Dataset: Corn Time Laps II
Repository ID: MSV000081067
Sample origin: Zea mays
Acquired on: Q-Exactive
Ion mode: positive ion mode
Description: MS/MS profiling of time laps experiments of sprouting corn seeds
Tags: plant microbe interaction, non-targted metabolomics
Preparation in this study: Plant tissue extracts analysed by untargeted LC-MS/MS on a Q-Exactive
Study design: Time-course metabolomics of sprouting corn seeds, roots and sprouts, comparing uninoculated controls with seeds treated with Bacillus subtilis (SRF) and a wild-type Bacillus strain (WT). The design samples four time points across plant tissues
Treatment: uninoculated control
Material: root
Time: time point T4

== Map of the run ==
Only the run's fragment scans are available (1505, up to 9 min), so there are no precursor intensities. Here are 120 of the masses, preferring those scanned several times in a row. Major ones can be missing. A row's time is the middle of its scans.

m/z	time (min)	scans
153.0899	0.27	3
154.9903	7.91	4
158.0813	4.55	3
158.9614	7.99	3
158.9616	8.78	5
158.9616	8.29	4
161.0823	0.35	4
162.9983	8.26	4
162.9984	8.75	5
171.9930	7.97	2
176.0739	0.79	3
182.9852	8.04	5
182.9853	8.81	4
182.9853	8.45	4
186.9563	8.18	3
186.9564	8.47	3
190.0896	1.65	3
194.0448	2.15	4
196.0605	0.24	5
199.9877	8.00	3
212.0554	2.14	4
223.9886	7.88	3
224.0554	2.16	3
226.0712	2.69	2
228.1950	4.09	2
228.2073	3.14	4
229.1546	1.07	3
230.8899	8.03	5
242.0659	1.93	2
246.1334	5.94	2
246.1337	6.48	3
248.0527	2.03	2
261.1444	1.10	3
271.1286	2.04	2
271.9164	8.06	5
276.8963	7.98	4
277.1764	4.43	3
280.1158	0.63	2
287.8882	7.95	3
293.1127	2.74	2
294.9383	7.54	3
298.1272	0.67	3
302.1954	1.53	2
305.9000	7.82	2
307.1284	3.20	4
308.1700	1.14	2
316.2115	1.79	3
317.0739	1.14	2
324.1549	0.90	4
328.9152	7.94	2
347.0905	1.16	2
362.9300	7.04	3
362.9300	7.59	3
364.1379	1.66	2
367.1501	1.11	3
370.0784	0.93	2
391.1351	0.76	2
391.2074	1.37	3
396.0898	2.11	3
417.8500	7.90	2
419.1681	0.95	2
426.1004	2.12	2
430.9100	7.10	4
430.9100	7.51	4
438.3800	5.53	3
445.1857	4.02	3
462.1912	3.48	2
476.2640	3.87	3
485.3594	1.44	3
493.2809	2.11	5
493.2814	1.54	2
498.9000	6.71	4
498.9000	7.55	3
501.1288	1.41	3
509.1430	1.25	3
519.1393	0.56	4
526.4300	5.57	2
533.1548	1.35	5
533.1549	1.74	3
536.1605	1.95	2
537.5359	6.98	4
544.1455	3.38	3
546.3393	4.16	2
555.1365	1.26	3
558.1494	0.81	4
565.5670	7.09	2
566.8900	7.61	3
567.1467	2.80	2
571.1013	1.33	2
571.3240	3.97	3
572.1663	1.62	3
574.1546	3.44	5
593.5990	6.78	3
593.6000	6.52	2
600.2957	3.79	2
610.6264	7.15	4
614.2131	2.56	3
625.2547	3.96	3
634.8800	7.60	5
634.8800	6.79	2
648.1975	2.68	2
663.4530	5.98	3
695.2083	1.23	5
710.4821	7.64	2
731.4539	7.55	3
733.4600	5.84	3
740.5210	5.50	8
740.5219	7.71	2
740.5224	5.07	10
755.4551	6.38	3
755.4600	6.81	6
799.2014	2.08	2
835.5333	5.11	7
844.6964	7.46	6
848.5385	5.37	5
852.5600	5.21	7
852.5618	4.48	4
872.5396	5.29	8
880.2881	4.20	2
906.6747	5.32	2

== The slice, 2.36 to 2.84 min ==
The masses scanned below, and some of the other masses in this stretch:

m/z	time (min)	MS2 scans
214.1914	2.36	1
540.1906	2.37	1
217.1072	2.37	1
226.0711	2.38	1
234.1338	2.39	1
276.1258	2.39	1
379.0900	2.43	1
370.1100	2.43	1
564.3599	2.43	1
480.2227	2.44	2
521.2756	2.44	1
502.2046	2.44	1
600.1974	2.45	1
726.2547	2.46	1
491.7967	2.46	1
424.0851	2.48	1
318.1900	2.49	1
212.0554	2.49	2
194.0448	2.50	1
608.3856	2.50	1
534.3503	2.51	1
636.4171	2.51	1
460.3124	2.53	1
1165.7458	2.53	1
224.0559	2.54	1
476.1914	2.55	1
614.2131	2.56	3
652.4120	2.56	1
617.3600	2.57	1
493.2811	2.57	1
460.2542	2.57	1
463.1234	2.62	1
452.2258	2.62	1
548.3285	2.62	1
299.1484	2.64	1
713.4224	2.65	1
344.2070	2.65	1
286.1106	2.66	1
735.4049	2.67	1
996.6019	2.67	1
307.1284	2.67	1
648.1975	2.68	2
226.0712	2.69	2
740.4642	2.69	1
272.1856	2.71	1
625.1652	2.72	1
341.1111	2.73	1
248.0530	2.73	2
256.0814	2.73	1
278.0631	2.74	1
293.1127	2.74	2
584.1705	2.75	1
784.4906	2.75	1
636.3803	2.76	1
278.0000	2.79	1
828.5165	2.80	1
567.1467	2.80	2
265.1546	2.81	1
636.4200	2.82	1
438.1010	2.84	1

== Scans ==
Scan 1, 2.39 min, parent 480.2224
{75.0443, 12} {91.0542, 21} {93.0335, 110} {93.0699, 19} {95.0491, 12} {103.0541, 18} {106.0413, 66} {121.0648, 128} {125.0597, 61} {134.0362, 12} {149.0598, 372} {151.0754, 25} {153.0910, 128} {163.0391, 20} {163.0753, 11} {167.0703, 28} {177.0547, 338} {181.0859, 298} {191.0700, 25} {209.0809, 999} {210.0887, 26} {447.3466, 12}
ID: Ion C24H34NO9+, likely [M+NH4]+ of C24H30O9; structure open.
Assigned peaks:
209.0809: C11H13O4+
181.0859: C10H13O3+
177.0547: C10H9O3+
153.0910: C9H13O2+
149.0598: C9H9O2+
125.0597: C7H9O2+
121.0648: C8H9O+
93.0335: C6H5O+

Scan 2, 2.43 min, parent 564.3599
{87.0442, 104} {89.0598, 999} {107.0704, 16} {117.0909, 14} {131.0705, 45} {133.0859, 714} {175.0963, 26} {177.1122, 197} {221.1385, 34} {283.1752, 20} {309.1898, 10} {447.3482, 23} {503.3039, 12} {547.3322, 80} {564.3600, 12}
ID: C24H50O13, seen as [M+NH4]+. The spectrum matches dodecaethylene glycol, OCCOCCOCCOCCOCCOCCOCCOCCOCCOCCOCCOCCO (MSI level 2).
Assigned peaks:
564.3600: C24H54NO13+ precursor
547.3322: C24H51O13+ (NH3 lost)
503.3039: C22H47O12+ from *OCCOCCOCCOCCOCCOCCOCCOCCOCCOCCOCCO
309.1898: C14H29O7+ from *CCOCCOCCOCCOCCOCCOCCO
221.1385: C10H21O5+ from *CCOCCOCCOCCOCCO
177.1122: C8H17O4+ from *CCOCCOCCOCCO
175.0963: C8H15O4+
133.0859: C6H13O3+ from *CCOCCOCCO
131.0705: C6H11O3+
117.0909: C6H13O2+
89.0598: C4H9O2+ from *CCOCCO
87.0442: C4H7O2+

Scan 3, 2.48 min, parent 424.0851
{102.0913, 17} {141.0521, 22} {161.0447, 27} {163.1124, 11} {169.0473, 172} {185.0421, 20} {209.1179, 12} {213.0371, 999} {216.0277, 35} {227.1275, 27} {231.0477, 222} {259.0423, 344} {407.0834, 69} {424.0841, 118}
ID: Ion C16H19NNaO11+, likely [M+Na]+ of C16H19NO11; structure open. Another ion of the same compound would help confirm this.
Assigned peaks:
424.0841: C16H19NNaO11+ precursor
259.0423: C8H12NaO8+
231.0477: C7H12NaO7+
213.0371: C7H10NaO6+
169.0473: C6H10NaO4+

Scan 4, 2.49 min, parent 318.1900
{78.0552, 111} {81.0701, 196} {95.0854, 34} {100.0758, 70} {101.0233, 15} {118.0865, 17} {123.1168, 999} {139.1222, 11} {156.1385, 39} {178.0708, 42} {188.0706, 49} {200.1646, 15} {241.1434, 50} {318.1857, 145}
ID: Formula candidates: C15H28NO6+ 0.60. The first would be C15H27NO6 as [M+H]+. If C15H28NO6+: assigned product ions: 241.1434 C13H21O4+, 178.0708 C6H12NO5+, 123.1168 C9H15+, 100.0758 C5H10NO+, 81.0701 C6H9+, 78.0552 C2H8NO2+. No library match.

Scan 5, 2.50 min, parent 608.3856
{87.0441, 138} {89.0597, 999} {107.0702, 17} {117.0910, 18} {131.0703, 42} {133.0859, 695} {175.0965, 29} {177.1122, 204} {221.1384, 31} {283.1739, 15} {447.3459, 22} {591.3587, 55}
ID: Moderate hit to HO-PEG13-OH, C(COCCOCCOCCOCCOCCOCCOCCOCCOCCOCCO)OCCOCCO; C26H54O14 as [M+NH4]+. The formula is firmer than the structure.
Assigned peaks:
221.1384: C10H21O5+
177.1122: C8H17O4+
133.0859: C6H13O3+
117.0910: C6H13O2+
89.0597: C4H9O2+
87.0441: C4H7O2+

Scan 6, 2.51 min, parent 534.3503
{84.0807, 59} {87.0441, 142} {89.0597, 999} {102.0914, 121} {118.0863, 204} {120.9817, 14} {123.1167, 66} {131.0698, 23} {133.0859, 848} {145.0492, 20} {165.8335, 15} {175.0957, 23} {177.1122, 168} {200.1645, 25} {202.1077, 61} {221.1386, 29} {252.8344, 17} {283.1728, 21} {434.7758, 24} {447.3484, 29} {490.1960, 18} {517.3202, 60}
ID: The ion is C23H52NO12+. Class: Organooxygen compounds.
Assigned peaks:
517.3202: C23H49O12+ (NH3 lost)
202.1077: C9H16NO4+
177.1122: C8H17O4+
133.0859: C6H13O3+
123.1167: C9H15+
89.0597: C4H9O2+
87.0441: C4H7O2+

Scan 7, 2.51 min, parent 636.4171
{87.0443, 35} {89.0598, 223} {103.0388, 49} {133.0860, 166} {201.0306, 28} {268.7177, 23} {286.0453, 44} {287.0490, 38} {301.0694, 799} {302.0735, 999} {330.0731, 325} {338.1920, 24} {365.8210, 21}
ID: Best ion formula, uncertain: C28H62NO14+. The call may need more than this one scan.
Assigned peaks:
302.0735: C8H16NO11+
133.0860: C6H13O3+
103.0388: C4H7O3+
89.0598: C4H9O2+

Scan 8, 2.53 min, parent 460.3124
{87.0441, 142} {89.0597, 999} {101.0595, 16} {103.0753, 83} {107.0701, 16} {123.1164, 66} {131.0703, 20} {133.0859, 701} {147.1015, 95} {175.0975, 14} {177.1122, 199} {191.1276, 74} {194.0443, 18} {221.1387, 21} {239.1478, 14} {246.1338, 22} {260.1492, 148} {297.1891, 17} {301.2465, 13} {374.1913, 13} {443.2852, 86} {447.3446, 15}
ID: Ion C20H46NO10+, likely [M+NH4]+ of C20H42O10; structure open.
Assigned peaks:
443.2852: C20H43O10+ (NH3 lost)
191.1276: C9H19O4+
177.1122: C8H17O4+
147.1015: C7H15O3+
133.0859: C6H13O3+
123.1164: C9H15+
103.0753: C5H11O2+
89.0597: C4H9O2+
87.0441: C4H7O2+
Possible structures for C20H42O10 [M+NH4]+ (probability):
CC(O)COC(C)COCCOCCOCCOCCOCCOCCOCCO (in silico) 0.09
CC(CO)OCC(C)OCCOCCOCCOCCOCCOCCOCCO (in silico) 0.06
none of these 0.85

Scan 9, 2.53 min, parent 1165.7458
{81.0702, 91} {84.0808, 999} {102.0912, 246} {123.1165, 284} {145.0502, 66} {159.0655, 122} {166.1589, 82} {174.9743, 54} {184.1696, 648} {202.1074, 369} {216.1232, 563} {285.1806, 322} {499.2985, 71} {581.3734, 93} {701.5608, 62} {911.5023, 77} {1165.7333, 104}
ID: Fragments with one fitting formula: 166.1589 C11H20N+, 123.1165 C9H15+, 84.0808 C5H10N+, 81.0702 C6H9+. Often a marker: 84.0808 (lysine or pipecolate immonium); isomers are possible. No confident formula. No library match.

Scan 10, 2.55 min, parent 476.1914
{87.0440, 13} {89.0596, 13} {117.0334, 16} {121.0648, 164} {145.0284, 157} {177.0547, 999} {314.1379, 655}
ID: Ion C24H30NO9+, likely [M+H]+ of C24H29NO9; structure open.
Assigned peaks:
314.1379: C18H20NO4+
177.0547: C10H9O3+
145.0284: C9H5O2+
121.0648: C8H9O+
Possible structures for C24H29NO9 [M+H]+ (probability):
COc1cc(C=CC(=O)NCCc2ccc(O)cc2)ccc1OC1OC(CO)C(O)C(O)C1O 0.47
N-feruloyl tyramine-4-O-glucoside, COc1cc(C=CC(=O)NCCc2ccc(OC3OC(CO)C(O)C(O)C3O)cc2)ccc1O 0.30
none of these 0.23

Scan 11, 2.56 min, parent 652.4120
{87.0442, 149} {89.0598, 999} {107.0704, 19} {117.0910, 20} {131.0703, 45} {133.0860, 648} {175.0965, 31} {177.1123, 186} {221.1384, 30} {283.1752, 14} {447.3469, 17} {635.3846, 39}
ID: Level 3: C28H58O15 | [M+NH4]+ | HO-PEG14-OH or isomer | OCCOCCOCCOCCOCCOCCOCCOCCOCCOCCOCCOCCOCCOCCO.
Assigned peaks:
221.1384: C10H21O5+
177.1123: C8H17O4+
175.0965: C8H15O4+
133.0860: C6H13O3+
131.0703: C6H11O3+
117.0910: C6H13O2+
89.0598: C4H9O2+
87.0442: C4H7O2+

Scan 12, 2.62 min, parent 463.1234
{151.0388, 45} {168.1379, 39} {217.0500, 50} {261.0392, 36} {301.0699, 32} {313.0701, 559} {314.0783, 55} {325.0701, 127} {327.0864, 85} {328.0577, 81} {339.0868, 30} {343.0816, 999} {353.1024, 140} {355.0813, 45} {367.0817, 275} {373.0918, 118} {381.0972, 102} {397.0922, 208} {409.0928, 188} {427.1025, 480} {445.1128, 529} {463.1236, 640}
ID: The ion is C22H23O11+.
Assigned peaks:
463.1236: C22H23O11+ precursor
445.1128: C22H21O10+ (H2O lost)
427.1025: C22H19O9+ (2 H2O lost)
409.0928: C22H17O8+ (3 H2O lost)
397.0922: C21H17O8+
381.0972: C21H17O7+
373.0918: C19H17O8+ (C3H6O3 lost)
367.0817: C20H15O7+
355.0813: C19H15O7+
353.1024: C20H17O6+
343.0816: C18H15O7+
327.0864: C18H15O6+
325.0701: C18H13O6+
313.0701: C17H13O6+
217.0500: C12H9O4+
151.0388: C8H7O3+

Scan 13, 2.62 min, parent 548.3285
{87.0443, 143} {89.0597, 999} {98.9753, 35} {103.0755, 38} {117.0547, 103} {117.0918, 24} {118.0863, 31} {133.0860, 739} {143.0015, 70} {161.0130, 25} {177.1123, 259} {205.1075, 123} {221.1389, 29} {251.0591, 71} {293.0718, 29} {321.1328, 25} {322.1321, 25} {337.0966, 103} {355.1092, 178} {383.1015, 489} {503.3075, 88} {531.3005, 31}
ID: Ion C23H50NO13+, likely [M+NH4]+ of C23H46O13; structure open.
Assigned peaks:
503.3075: C22H47O12+ (CH3NO lost)
337.0966: C9H21O13+
205.1075: C9H17O5+
177.1123: C8H17O4+
133.0860: C6H13O3+
117.0547: C5H9O3+
89.0597: C4H9O2+
87.0443: C4H7O2+
Possible structures for C23H46O13 [M+NH4]+ (probability):
O=C(O)CCOCCOCCOCCOCCOCCOCCOCCOCCOCCOCCO 0.20
COC(=O)COCCOCCOCCOCCOCCOCCOCCOCCOCCOCCO 0.12
O=COCCOCCOCCOCCOCCOCCOCCOCCOCCOCCOCCO (in silico) 0.11
none of these 0.57

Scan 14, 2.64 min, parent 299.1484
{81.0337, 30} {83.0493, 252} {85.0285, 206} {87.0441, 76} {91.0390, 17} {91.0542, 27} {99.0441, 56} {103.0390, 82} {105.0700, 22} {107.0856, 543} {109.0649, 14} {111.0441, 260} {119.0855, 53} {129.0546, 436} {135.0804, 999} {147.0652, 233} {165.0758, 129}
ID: Ion C15H23O6+, likely [M+H]+ of C15H22O6; structure open.
Assigned peaks:
165.0758: C6H13O5+
147.0652: C6H11O4+
135.0804: C9H11O+
129.0546: C6H9O3+
119.0855: C9H11+
111.0441: C6H7O2+
107.0856: C8H11+
103.0390: C4H7O3+
99.0441: C5H7O2+
87.0441: C4H7O2+
85.0285: C4H5O2+
83.0493: C5H7O+
Possible structures for C15H22O6 [M+H]+ (probability):
Cc1ccc(C2OCC(O)C(C(O)C(O)CO)O2)cc1C 0.17
Cc1ccc(C2OC(CO)C(O)C(C(O)CO)O2)cc1C 0.08
Cc1ccc(C2OCC(O)C(C(O)C(O)CO)O2)c(C)c1 0.06
none of these 0.69

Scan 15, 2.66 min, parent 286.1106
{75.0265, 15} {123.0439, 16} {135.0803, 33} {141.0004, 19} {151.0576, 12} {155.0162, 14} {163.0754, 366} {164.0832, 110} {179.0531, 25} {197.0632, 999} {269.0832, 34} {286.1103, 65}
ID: The ion is best explained as C13H20NO4S+.
Assigned peaks:
286.1103: C13H20NO4S+ precursor
197.0632: C10H13O2S+ (C3H7NO2 lost)
164.0832: C10H12O2+•
163.0754: C10H11O2+

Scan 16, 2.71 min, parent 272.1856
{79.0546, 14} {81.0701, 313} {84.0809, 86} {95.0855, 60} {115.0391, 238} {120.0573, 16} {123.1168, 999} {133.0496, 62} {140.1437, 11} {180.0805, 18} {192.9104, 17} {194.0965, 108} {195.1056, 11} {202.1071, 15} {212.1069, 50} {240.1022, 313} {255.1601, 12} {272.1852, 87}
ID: The ion is C14H26NO4+.
Assigned peaks:
272.1852: C14H26NO4+ precursor
133.0496: C5H9O4+
123.1168: C9H15+
115.0391: C5H7O3+
95.0855: C7H11+
84.0809: C5H10N+
81.0701: C6H9+

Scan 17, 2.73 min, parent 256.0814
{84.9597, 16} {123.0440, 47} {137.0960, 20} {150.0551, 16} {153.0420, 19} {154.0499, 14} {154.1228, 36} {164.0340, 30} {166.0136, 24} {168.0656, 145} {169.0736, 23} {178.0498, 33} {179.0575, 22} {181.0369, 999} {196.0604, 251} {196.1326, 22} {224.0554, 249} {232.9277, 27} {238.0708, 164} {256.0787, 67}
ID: Ion C11H14NO6+, likely [M+H]+ of C11H13NO6; structure open.
Assigned peaks:
256.0787: C11H14NO6+ precursor
238.0708: C11H12NO5+ (H2O lost)
224.0554: C10H10NO5+ (CH4O lost)
196.0604: C9H10NO4+ (C2H4O2 lost)
181.0369: C8H7NO4+•
168.0656: C8H10NO3+ (C3H4O3 lost)
123.0440: C7H7O2+

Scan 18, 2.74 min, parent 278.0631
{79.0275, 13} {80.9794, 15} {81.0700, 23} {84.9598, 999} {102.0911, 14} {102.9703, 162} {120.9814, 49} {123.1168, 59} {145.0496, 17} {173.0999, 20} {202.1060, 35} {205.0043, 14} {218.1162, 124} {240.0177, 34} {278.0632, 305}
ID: Appears at about the same time as scan 17, and the two masses fit one molecule, C11H13NO6, as [M+H]+ there and [M+Na]+ here. That would make the ion C11H13NNaO6+.

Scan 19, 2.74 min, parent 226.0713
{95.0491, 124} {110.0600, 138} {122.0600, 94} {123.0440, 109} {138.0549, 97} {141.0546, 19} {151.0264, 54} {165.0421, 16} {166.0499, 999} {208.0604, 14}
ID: Tentatively HDMBOA, COc1ccc2c(c1)OC(O)C(=O)N2OC (C10H11NO5, [M+H]+).
Assigned peaks:
166.0499: C8H8NO3+ (C2H4O2 lost)
138.0549: C7H8NO2+ (C3H4O3 lost)
123.0440: C7H7O2+
122.0600: C7H8NO+
110.0600: C6H8NO+
95.0491: C6H7O+
Possible structures for C10H11NO5 [M+H]+ (probability):
HDMBOA, COc1ccc2c(c1)OC(O)C(=O)N2OC 0.66
4-hydroxy-2,7-dimethoxy-1,4-benzoxazin-3-one, COc1ccc2c(c1)OC(OC)C(=O)N2O 0.04
COC(=O)C(=O)Nc1cc(OC)ccc1O (in silico) 0.03
none of these 0.27

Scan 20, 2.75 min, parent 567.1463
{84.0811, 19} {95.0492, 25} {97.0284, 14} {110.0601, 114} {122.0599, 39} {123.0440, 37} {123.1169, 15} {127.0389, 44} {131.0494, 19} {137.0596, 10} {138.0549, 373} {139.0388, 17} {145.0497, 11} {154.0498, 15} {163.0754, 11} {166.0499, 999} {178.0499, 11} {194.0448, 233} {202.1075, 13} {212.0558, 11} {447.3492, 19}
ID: Formula candidates: C24H27N2O14+ 0.14. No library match.

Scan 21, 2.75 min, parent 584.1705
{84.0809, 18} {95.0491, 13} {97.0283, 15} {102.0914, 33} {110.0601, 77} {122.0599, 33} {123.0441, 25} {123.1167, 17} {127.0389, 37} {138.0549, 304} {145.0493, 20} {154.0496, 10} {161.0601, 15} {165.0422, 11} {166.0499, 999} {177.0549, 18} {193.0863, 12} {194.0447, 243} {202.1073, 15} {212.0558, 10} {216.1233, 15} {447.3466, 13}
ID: Best ion formula, uncertain: C24H30N3O14+.
Assigned peaks:
194.0447: C9H8NO4+
166.0499: C8H8NO3+
138.0549: C7H8NO2+
110.0601: C6H8NO+

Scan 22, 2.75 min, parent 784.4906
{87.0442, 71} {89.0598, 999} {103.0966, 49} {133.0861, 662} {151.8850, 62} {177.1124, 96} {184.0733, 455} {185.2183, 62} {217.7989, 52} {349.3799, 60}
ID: Fragments with one fitting formula: 133.0861 C6H13O3+, 89.0598 C4H9O2+, 87.0442 C4H7O2+. Often a marker: 133.0861 (polyethylene glycol unit), 89.0598 (polyethylene glycol unit); isomers are possible. No confident formula. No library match.

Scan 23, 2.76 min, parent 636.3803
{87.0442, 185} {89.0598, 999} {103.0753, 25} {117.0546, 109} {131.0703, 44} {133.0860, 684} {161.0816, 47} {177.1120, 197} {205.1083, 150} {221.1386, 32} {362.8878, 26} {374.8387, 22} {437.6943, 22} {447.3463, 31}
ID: Ion C27H58NO15+, likely [M+NH4]+ of C27H54O15; structure open. Class: Carboxylic acids and derivatives.
Assigned peaks:
205.1083: C9H17O5+
177.1120: C8H17O4+
161.0816: C7H13O4+
133.0860: C6H13O3+
131.0703: C6H11O3+
117.0546: C5H9O3+
89.0598: C4H9O2+
87.0442: C4H7O2+
Possible structures for C27H54O15 [M+NH4]+ (probability):
O=C(O)CCOCCOCCOCCOCCOCCOCCOCCOCCOCCOCCOCCOCCO 0.18
COC(=O)COCCOCCOCCOCCOCCOCCOCCOCCOCCOCCOCCOCCO 0.13
O=COCCOCCOCCOCCOCCOCCOCCOCCOCCOCCOCCOCCOCCO (in silico) 0.05
none of these 0.64

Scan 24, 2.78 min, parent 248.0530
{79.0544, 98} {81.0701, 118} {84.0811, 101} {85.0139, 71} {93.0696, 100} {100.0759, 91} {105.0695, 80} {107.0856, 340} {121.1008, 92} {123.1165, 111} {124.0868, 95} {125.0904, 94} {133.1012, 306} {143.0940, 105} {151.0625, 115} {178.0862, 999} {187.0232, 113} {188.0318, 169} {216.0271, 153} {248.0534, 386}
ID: Appears at about the same time as scan 19, and together they fit one molecule, C10H11NO5, as [M+H]+ there and [M+Na]+ here. The ion is then C10H11NNaO5+.

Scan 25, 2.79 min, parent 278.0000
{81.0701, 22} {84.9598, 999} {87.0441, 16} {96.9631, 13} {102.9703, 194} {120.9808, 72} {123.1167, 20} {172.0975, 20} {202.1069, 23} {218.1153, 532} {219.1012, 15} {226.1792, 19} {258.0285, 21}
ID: Likely inorganic or metal-containing ion.

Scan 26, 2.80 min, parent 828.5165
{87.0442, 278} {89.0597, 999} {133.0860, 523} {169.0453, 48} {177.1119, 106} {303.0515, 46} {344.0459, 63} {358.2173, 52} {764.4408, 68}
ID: Tentatively OCCOCCOCCOCCOCCOCCOCCOCCOCCOCCOCCOCCOCCOCCOCCOCCOCCOCCO (C36H74O19, [M+NH4]+).
Assigned peaks:
358.2173: C25H28NO+
344.0459: C9H14NO13+
303.0515: C15H11O7+
177.1119: C8H17O4+
133.0860: C6H13O3+
89.0597: C4H9O2+
87.0442: C4H7O2+
Possible structures for C36H74O19 [M+NH4]+ (probability):
OCCOCCOCCOCCOCCOCCOCCOCCOCCOCCOCCOCCOCCOCCOCCOCCOCCOCCO 0.69
none of these 0.31

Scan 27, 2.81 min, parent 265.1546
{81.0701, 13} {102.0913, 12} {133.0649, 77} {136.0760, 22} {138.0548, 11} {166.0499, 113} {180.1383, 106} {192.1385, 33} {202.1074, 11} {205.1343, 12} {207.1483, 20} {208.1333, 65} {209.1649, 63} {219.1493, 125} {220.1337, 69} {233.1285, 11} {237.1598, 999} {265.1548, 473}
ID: The ion is C14H21N2O3+.
Assigned peaks:
265.1548: C14H21N2O3+ precursor
237.1598: C13H21N2O2+ (CO lost)
220.1337: C13H18NO2+ (CH3NO lost)
219.1493: C13H19N2O+ (CH2O2 lost)
209.1649: C12H21N2O+ (C2O2 lost)
208.1333: C12H18NO2+ (C2H3NO lost)
180.1383: C11H18NO+ (C3H3NO2 lost)
166.0499: C8H8NO3+ (C6H13N lost)
133.0649: C9H9O+

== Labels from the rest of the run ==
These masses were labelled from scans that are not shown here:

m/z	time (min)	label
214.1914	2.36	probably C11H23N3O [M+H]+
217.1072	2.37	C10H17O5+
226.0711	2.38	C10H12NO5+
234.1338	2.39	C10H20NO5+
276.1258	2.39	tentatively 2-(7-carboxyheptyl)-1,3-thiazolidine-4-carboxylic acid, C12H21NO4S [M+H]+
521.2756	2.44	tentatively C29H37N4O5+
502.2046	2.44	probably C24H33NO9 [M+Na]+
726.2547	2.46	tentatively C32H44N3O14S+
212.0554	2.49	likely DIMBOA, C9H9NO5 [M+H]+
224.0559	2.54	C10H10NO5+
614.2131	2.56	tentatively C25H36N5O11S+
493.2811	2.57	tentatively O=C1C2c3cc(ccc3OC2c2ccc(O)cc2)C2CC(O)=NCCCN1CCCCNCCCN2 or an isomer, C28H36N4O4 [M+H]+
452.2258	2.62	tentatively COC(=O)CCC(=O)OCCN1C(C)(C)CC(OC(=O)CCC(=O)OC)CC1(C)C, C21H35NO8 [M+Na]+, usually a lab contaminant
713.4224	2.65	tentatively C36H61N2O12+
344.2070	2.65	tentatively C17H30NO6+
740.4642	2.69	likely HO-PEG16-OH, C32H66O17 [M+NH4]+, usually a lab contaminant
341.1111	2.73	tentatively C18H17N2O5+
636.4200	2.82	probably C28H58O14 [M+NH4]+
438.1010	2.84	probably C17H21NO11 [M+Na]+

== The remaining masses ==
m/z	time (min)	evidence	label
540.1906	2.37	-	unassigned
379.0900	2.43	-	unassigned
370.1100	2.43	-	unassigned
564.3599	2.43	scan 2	putatively dodecaethylene glycol, C24H50O13 [M+NH4]+, usually a lab contaminant
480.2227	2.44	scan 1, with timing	probably [M+H]+ of the molecule that gives 502.2046 (C24H33NO9)
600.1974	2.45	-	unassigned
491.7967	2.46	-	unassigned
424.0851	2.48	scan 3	probably C16H19NO11 [M+Na]+
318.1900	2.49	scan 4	unassigned
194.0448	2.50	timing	probably [M+H-H2O]+ of the molecule that gives 212.0554 (likely DIMBOA)
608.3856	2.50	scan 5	tentatively HO-PEG13-OH or an isomer, C26H54O14 [M+NH4]+, usually a lab contaminant
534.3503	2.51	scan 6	C23H52NO12+
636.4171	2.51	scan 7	tentatively C28H62NO14+
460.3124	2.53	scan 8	probably C20H42O10 [M+NH4]+
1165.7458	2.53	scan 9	unassigned
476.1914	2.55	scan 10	probably C24H29NO9 [M+H]+
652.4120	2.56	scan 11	tentatively HO-PEG14-OH or an isomer, C28H58O15 [M+NH4]+, usually a lab contaminant
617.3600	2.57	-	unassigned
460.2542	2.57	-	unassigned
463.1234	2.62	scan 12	C22H23O11+
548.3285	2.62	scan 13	probably C23H46O13 [M+NH4]+
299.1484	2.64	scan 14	probably C15H22O6 [M+H]+
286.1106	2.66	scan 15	C13H20NO4S+
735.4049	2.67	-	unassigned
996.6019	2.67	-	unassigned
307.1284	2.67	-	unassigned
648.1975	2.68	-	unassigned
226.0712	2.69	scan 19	tentatively HDMBOA, C10H11NO5 [M+H]+
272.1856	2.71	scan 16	C14H26NO4+
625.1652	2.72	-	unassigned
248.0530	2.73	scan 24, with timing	probably [M+Na]+ of the molecule that gives 226.0712 (tentatively HDMBOA)
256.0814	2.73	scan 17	probably C11H13NO6 [M+H]+
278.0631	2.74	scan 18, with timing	probably [M+Na]+ of the molecule that gives 256.0814 (C11H13NO6)
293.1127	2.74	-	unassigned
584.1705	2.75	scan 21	tentatively C24H30N3O14+
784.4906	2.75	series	probably an ethoxylated polymer, in a series with steps of C2H4O
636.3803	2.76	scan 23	probably C27H54O15 [M+NH4]+
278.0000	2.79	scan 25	probably an inorganic or metal-containing ion
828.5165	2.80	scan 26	tentatively OCCOCCOCCOCCOCCOCCOCCOCCOCCOCCOCCOCCOCCOCCOCCOCCOCCOCCO, C36H74O19 [M+NH4]+, usually a lab contaminant
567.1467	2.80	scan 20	unassigned
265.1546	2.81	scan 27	C14H21N2O3+

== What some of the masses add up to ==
- At 2.44 min, 2 masses probably come from one molecule, C24H33NO9: 502.2046 [M+Na]+ and 480.2227 [M+H]+.
- At 2.49 min, 2 masses probably come from one molecule, likely DIMBOA (C9H9NO5): 212.0554 [M+H]+ and 194.0448 [M+H-H2O]+.
- At 2.69 min, 2 masses probably come from one molecule, tentatively HDMBOA (C10H11NO5): 226.0712 [M+H]+ and 248.0530 [M+Na]+.
- At 2.73 min, 2 masses probably come from one molecule, C11H13NO6: 256.0814 [M+H]+ and 278.0631 [M+Na]+.